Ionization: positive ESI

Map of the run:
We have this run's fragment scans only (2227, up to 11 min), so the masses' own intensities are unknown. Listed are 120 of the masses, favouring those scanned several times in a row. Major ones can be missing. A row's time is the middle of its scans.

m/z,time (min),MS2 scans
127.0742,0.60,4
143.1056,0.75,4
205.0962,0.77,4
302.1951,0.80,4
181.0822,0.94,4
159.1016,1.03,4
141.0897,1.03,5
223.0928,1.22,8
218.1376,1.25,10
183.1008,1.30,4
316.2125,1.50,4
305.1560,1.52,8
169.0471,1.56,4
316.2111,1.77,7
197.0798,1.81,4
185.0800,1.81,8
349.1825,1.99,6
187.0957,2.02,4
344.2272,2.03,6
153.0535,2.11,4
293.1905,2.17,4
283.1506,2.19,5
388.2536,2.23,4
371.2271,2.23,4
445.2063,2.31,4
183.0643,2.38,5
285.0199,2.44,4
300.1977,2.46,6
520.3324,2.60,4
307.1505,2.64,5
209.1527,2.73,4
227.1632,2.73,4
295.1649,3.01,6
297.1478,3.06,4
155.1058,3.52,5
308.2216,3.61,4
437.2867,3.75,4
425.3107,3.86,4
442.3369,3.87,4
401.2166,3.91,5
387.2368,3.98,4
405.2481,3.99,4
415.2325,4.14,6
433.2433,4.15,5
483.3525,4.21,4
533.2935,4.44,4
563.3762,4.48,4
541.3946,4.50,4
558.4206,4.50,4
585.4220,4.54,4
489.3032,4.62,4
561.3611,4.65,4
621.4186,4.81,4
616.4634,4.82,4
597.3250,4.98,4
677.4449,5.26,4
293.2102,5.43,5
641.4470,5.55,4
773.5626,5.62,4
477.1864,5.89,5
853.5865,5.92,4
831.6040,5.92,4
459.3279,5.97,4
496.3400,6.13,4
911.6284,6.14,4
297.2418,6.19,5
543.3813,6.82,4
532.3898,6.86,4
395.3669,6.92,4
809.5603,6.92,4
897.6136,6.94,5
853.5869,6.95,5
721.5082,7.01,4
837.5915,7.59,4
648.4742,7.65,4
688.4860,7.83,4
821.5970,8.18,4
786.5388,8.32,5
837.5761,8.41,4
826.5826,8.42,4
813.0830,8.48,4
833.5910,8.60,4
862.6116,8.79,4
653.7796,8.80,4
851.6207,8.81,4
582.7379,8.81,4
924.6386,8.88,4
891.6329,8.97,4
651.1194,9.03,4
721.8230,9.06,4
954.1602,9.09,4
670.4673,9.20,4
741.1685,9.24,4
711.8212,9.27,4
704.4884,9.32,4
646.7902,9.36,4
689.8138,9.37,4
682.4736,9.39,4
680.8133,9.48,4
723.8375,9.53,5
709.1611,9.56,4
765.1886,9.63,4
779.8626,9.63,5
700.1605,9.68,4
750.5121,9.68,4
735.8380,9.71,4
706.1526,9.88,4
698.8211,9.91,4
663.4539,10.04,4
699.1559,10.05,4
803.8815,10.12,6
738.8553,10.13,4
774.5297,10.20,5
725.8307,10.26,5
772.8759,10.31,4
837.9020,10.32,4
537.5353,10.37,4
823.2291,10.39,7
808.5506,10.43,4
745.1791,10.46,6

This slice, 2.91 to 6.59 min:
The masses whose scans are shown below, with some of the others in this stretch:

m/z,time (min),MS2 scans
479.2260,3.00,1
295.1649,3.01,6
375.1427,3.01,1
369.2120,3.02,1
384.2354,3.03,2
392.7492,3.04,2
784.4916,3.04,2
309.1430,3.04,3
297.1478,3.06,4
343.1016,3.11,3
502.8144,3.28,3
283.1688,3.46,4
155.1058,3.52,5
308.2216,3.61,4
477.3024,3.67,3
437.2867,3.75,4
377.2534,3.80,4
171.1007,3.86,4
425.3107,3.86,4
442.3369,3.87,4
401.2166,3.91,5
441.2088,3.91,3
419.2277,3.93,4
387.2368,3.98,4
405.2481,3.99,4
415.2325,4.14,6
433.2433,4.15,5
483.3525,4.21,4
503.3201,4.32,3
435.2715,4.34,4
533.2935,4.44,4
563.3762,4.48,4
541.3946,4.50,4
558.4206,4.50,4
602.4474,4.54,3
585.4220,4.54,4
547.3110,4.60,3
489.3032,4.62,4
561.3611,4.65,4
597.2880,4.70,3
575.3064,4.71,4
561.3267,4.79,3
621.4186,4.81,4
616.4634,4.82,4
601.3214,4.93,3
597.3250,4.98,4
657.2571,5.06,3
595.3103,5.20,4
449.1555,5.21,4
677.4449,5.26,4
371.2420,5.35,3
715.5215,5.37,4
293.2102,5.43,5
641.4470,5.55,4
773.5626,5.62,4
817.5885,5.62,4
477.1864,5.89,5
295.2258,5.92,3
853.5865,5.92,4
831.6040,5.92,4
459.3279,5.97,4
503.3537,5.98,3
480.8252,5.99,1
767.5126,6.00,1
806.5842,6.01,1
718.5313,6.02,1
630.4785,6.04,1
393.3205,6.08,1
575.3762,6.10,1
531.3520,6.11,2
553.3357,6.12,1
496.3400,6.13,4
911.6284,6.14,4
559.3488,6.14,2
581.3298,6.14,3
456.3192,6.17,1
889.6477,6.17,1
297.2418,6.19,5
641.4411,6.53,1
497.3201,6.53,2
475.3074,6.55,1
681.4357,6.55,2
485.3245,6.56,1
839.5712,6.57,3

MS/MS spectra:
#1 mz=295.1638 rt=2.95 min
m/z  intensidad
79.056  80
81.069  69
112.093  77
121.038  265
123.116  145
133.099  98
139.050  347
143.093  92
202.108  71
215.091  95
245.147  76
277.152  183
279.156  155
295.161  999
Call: Precursor loses H2O to 277.152. Small ions: 139.050 C6H7N2O2+, 81.069 C6H9+.

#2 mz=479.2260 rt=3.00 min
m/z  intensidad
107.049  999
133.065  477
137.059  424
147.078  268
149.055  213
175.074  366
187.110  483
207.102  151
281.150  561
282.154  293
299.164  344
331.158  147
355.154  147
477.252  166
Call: Ion formula C25H35O9+; adduct and structure open. A better scan would help confirm this.

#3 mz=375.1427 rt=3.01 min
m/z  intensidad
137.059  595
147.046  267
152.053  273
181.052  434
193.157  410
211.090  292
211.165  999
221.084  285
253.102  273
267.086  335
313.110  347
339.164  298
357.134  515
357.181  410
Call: Best ion formula, uncertain: C20H23O7+. A better scan would help confirm this. Much of the strong signal is not assigned to this ion.

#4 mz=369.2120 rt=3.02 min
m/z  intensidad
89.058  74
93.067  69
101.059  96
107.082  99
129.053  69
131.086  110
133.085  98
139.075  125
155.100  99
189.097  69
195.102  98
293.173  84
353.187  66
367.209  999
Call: Small ions: 139.075 C8H11O2+.

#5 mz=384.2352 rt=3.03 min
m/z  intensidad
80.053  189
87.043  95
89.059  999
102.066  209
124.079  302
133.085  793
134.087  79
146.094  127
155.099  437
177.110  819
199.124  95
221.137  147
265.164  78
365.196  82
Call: Small ions: 102.066 C3H8N3O+, 89.059 C4H9O2+. Often a marker: 89.059 (polyethylene glycol unit); isomers are possible.

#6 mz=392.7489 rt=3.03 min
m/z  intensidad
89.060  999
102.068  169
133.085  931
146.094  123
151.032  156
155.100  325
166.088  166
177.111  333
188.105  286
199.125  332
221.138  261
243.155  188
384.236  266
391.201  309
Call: Small ions: 89.060 C4H9O2+. Often a marker: 89.060 (polyethylene glycol unit); isomers are possible.

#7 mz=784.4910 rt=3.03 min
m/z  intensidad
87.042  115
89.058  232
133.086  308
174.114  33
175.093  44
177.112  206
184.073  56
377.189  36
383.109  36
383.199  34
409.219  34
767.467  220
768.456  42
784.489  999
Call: Best ion formula, uncertain: C34H74NO18+. A better scan would help confirm this.

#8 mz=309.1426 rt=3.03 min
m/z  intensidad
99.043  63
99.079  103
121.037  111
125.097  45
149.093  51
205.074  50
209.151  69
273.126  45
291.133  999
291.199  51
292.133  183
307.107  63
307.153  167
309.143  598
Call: Precursor loses H2O to 291.133. Peaks explained: 291.133 C15H19N2O4+, 149.093 C5H13N2O3+, 125.097 C8H13O+, 99.043 C5H7O2+. Likely formula C15H20N2O5 ([M+H]+, ion C15H21N2O5+).

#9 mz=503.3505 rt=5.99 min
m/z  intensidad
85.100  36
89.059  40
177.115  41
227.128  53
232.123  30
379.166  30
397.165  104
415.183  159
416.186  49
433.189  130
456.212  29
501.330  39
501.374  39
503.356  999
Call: Small ions: 89.059 C4H9O2+. Often a marker: 89.059 (polyethylene glycol unit); isomers are possible.

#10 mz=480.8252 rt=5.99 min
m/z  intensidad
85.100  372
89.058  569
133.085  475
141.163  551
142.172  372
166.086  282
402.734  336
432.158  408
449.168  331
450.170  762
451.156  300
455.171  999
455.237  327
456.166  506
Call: Small ions: 166.086 C9H12NO2+, 141.163 C10H21+.

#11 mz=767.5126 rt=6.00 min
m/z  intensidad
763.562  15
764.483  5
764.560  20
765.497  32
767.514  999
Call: Best ion formula, uncertain: C37H76NaO14+. Another ion of the same compound would help confirm this.

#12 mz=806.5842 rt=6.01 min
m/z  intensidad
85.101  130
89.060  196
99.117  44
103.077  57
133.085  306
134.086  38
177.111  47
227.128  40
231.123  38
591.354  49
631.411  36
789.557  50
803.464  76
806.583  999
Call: Precursor loses NH3 to 789.557. Small ions: 99.117 C7H15+, 89.060 C4H9O2+, 85.101 C6H13+. Often a marker: 89.060 (polyethylene glycol unit); isomers are possible.

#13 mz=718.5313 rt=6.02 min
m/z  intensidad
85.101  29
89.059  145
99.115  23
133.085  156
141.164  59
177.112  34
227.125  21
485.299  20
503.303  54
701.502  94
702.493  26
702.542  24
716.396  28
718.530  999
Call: Precursor loses NH3 to 701.502. Assigned ions: 701.502 C35H73O13+, 141.164 C10H21+, 133.085 C6H13O3+, 89.059 C4H9O2+. Likely formula C35H72O13 ([M+NH4]+, ion C35H76NO13+). Class: Organooxygen compounds.
Candidates for C35H72O13 [M+NH4]+, with the chance of each: CCCCCCCCCCCOCCOCCOCCOCCOCCOCCOCCOCCOCCOCCOCCOCCO 19%; other 81%

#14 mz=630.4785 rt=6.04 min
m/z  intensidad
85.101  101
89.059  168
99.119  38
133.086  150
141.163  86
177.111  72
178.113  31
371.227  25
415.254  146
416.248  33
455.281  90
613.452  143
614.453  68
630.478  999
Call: Precursor loses NH3 to 613.452. Fragments: 613.452 C31H65O11+, 415.254 C18H39O10+, 141.163 C10H21+, 133.086 C6H13O3+, 89.059 C4H9O2+, 85.101 C6H13+. Likely formula C31H64O11 ([M+NH4]+, ion C31H68NO11+). Class: Organooxygen compounds.
Candidates for C31H64O11 [M+NH4]+, with the chance of each: CCCCCCCCCCOCC(C)OCCOCCOCCOCCOCCOCCOCCOCCOCCO (in silico) 11%; other 89%

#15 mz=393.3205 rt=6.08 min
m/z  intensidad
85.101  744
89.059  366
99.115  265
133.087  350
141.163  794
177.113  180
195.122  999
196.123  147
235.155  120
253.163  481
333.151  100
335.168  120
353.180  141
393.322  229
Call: Candidate ion formulas, none certain: C21H45O6+, score 0.66. Top candidate: [M+H]+ of C21H44O6. If C21H45O6+: fragments: 253.163 C11H25O6+, 195.122 C8H19O5+, 141.163 C10H21+, 85.101 C6H13+.

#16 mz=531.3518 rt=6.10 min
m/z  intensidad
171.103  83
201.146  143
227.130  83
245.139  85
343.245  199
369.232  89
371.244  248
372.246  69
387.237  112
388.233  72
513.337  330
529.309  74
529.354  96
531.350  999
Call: Unknown.

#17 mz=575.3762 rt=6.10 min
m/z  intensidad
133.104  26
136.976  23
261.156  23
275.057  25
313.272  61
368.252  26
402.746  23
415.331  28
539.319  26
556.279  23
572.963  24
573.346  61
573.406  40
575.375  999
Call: Best ion formula, uncertain: C28H56NaO10+. A better scan would help confirm this.

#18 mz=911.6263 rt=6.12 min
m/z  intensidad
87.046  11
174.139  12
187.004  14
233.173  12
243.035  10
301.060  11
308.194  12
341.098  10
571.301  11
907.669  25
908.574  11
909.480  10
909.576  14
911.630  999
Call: Ion formula C45H92NaO16+; adduct and structure open. Another ion of the same compound would help confirm this.

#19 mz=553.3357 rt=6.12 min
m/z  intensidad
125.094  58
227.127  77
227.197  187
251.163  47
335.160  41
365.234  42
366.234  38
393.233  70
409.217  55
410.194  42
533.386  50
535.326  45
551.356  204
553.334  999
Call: Best ion formula, uncertain: C30H49O9+. A better scan would help confirm this.

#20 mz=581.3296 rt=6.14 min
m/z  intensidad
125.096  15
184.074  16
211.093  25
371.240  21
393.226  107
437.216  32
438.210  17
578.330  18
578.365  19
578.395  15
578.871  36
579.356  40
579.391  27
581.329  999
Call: Ion formula C29H50NaO10+; adduct and structure open. A better scan would help confirm this.

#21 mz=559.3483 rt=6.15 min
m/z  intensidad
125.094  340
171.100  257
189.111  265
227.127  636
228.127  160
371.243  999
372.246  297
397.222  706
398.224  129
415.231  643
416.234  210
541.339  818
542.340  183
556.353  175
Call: Best ion formula, uncertain: C29H51O10+.

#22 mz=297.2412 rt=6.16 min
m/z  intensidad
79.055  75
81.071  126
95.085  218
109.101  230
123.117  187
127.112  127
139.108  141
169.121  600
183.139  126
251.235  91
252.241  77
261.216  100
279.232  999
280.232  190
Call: Ion formula C18H33O3+; adduct and structure open. A better scan would help confirm this.

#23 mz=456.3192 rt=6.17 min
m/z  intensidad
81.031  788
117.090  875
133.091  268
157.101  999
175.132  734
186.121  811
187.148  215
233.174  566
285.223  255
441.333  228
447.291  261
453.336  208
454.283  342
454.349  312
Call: Best ion formula, uncertain: C21H46NO9+. A better scan would help confirm this. Much of the strong signal is not assigned to this ion.

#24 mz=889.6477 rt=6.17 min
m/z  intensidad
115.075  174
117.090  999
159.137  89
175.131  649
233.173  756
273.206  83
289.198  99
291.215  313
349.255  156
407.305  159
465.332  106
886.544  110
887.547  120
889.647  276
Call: Peaks explained: 291.215 C15H31O5+, 117.090 C6H13O2+, 115.075 C6H11O2+. [M+H]+ of C45H92O16; best candidate, uncertain: CC(O)COC(C)COC(C)COC(C)COC(C)COC(C)COC(C)COC(C)COC(C)COC(C)COC(C)COC(C)COC(C)COC(C)COC(C)CO.

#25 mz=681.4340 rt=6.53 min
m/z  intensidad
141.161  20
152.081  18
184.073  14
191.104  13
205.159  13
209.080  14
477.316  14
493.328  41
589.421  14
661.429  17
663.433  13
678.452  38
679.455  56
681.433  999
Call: Precursor loses HF to 661.429.

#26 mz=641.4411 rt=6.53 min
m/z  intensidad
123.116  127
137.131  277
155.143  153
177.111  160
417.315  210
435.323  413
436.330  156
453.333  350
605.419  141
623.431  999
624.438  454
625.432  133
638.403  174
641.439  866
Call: Precursor loses H2O to 623.431, 2 H2O to 605.419. Fragment formulas: 623.431 C39H59O6+, 417.315 C30H41O+, 155.143 C10H19O+. Best ion formula, uncertain: C39H61O7+.

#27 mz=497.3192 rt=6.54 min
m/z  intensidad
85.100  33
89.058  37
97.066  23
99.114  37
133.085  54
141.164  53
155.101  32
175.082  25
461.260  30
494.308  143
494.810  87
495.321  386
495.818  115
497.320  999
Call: Small ions: 141.164 C10H21+, 133.085 C6H13O3+.

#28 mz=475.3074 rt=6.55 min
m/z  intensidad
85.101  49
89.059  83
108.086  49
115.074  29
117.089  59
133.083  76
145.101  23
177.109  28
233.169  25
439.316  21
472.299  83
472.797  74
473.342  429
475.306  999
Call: Small ions: 145.101 C11H13+, 89.059 C4H9O2+, 85.101 C6H13+. Often a marker: 89.059 (polyethylene glycol unit); isomers are possible.

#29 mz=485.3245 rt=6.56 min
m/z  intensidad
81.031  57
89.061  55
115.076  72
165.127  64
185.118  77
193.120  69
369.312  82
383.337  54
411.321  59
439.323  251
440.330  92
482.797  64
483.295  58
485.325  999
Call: Ion formula C30H45O5+; adduct and structure open. A better scan would help confirm this.

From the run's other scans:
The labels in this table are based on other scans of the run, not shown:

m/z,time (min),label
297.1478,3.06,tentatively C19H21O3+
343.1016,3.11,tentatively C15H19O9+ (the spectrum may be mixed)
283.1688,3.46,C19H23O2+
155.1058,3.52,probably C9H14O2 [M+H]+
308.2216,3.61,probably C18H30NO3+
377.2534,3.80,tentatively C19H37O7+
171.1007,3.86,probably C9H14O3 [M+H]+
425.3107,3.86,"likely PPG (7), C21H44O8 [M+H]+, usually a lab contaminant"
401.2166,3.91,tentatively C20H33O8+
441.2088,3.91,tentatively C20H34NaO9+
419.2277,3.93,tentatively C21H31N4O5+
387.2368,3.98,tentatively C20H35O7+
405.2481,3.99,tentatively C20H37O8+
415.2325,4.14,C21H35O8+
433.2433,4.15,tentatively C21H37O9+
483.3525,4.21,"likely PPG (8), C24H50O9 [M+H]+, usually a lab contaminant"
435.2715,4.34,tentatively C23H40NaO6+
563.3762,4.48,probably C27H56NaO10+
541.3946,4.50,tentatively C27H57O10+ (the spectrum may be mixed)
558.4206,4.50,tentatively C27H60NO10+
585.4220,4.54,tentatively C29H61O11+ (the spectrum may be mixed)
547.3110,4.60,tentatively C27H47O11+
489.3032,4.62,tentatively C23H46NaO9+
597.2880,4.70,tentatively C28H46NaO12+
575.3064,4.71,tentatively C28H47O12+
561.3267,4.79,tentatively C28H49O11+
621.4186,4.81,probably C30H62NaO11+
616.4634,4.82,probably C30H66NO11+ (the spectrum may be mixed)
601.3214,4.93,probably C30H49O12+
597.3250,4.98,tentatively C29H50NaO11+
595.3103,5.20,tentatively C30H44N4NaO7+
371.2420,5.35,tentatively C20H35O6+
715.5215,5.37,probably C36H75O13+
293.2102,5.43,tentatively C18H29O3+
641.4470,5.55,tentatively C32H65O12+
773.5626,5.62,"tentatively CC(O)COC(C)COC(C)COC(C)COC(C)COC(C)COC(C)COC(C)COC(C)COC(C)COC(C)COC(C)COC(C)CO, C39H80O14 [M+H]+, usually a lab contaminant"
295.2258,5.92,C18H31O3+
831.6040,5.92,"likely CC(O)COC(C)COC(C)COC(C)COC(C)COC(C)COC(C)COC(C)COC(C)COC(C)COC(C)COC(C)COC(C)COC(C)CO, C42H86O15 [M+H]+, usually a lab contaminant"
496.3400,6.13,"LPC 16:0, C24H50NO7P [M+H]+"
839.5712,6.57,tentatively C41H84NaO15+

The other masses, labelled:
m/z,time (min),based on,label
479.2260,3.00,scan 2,probably C25H35O9+
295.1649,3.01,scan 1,unassigned
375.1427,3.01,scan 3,tentatively C20H23O7+ (the spectrum may be mixed)
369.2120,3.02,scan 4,unassigned
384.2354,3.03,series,"likely a PEG-type polymer or detergent, one of a series 44.026 Da apart in neutral mass"
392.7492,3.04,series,"likely a PEG-type polymer or detergent, one of a series 44.026 Da apart in neutral mass"
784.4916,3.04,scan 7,tentatively C34H74NO18+
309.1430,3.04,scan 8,probably C15H20N2O5 [M+H]+
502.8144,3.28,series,"likely a PEG-type polymer or detergent, one of a series 44.026 Da apart in neutral mass"
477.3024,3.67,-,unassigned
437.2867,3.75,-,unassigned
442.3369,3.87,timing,"probably [M+NH4]+ of the molecule that gives 425.3107 (likely PPG (7)), usually a lab contaminant"
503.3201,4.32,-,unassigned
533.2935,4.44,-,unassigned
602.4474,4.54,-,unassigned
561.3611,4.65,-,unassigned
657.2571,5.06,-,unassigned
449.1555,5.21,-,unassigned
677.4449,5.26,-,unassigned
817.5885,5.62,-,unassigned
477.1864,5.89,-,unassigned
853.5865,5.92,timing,"probably [M+Na]+ of the molecule that gives 831.6040 (C42H86O15), usually a lab contaminant"
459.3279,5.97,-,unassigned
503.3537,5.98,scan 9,unassigned
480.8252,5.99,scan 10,unassigned
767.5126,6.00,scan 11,tentatively C37H76NaO14+
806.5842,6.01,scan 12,unassigned
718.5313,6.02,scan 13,probably C35H72O13 [M+NH4]+
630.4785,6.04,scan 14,probably C31H64O11 [M+NH4]+
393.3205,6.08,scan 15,unassigned
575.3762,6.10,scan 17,tentatively C28H56NaO10+
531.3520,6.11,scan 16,unassigned
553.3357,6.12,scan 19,tentatively C30H49O9+
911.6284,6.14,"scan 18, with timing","probably [M+Na]+ of the molecule that gives 889.6477 (C45H92O16), usually a lab contaminant"
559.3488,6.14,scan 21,tentatively C29H51O10+
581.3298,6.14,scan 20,probably C29H50NaO10+
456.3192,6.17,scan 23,tentatively C21H46NO9+ (the spectrum may be mixed)
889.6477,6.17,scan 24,"tentatively CC(O)COC(C)COC(C)COC(C)COC(C)COC(C)COC(C)COC(C)COC(C)COC(C)COC(C)COC(C)COC(C)COC(C)COC(C)CO, C45H92O16 [M+H]+, usually a lab contaminant"
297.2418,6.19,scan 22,probably C18H33O3+
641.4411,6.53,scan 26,tentatively C39H61O7+
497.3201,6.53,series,"likely a PEG-type polymer or detergent, one of a series 44.026 Da apart in neutral mass"
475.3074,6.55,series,"likely a PEG-type polymer or detergent, one of a series 44.026 Da apart in neutral mass"
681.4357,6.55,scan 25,unassigned
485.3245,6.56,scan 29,probably C30H45O5+

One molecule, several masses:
- At 3.86 min, 2 masses probably come from one molecule, likely PPG (7) (C21H44O8), usually a lab contaminant: 425.3107 [M+H]+ and 442.3369 [M+NH4]+.
- At 5.92 min, 2 masses probably come from one molecule, likely CC(O)COC(C)COC(C)COC(C)COC(C)COC(C)COC(C)COC(C)COC(C)COC(C)COC(C)COC(C)COC(C)COC(C)CO (C42H86O15), usually a lab contaminant: 831.6040 [M+H]+ and 853.5865 [M+Na]+.
- At 6.17 min, 2 masses probably come from one molecule, tentatively CC(O)COC(C)COC(C)COC(C)COC(C)COC(C)COC(C)COC(C)COC(C)COC(C)COC(C)COC(C)COC(C)COC(C)COC(C)CO (C45H92O16), usually a lab contaminant: 889.6477 [M+H]+ and 911.6284 [M+Na]+.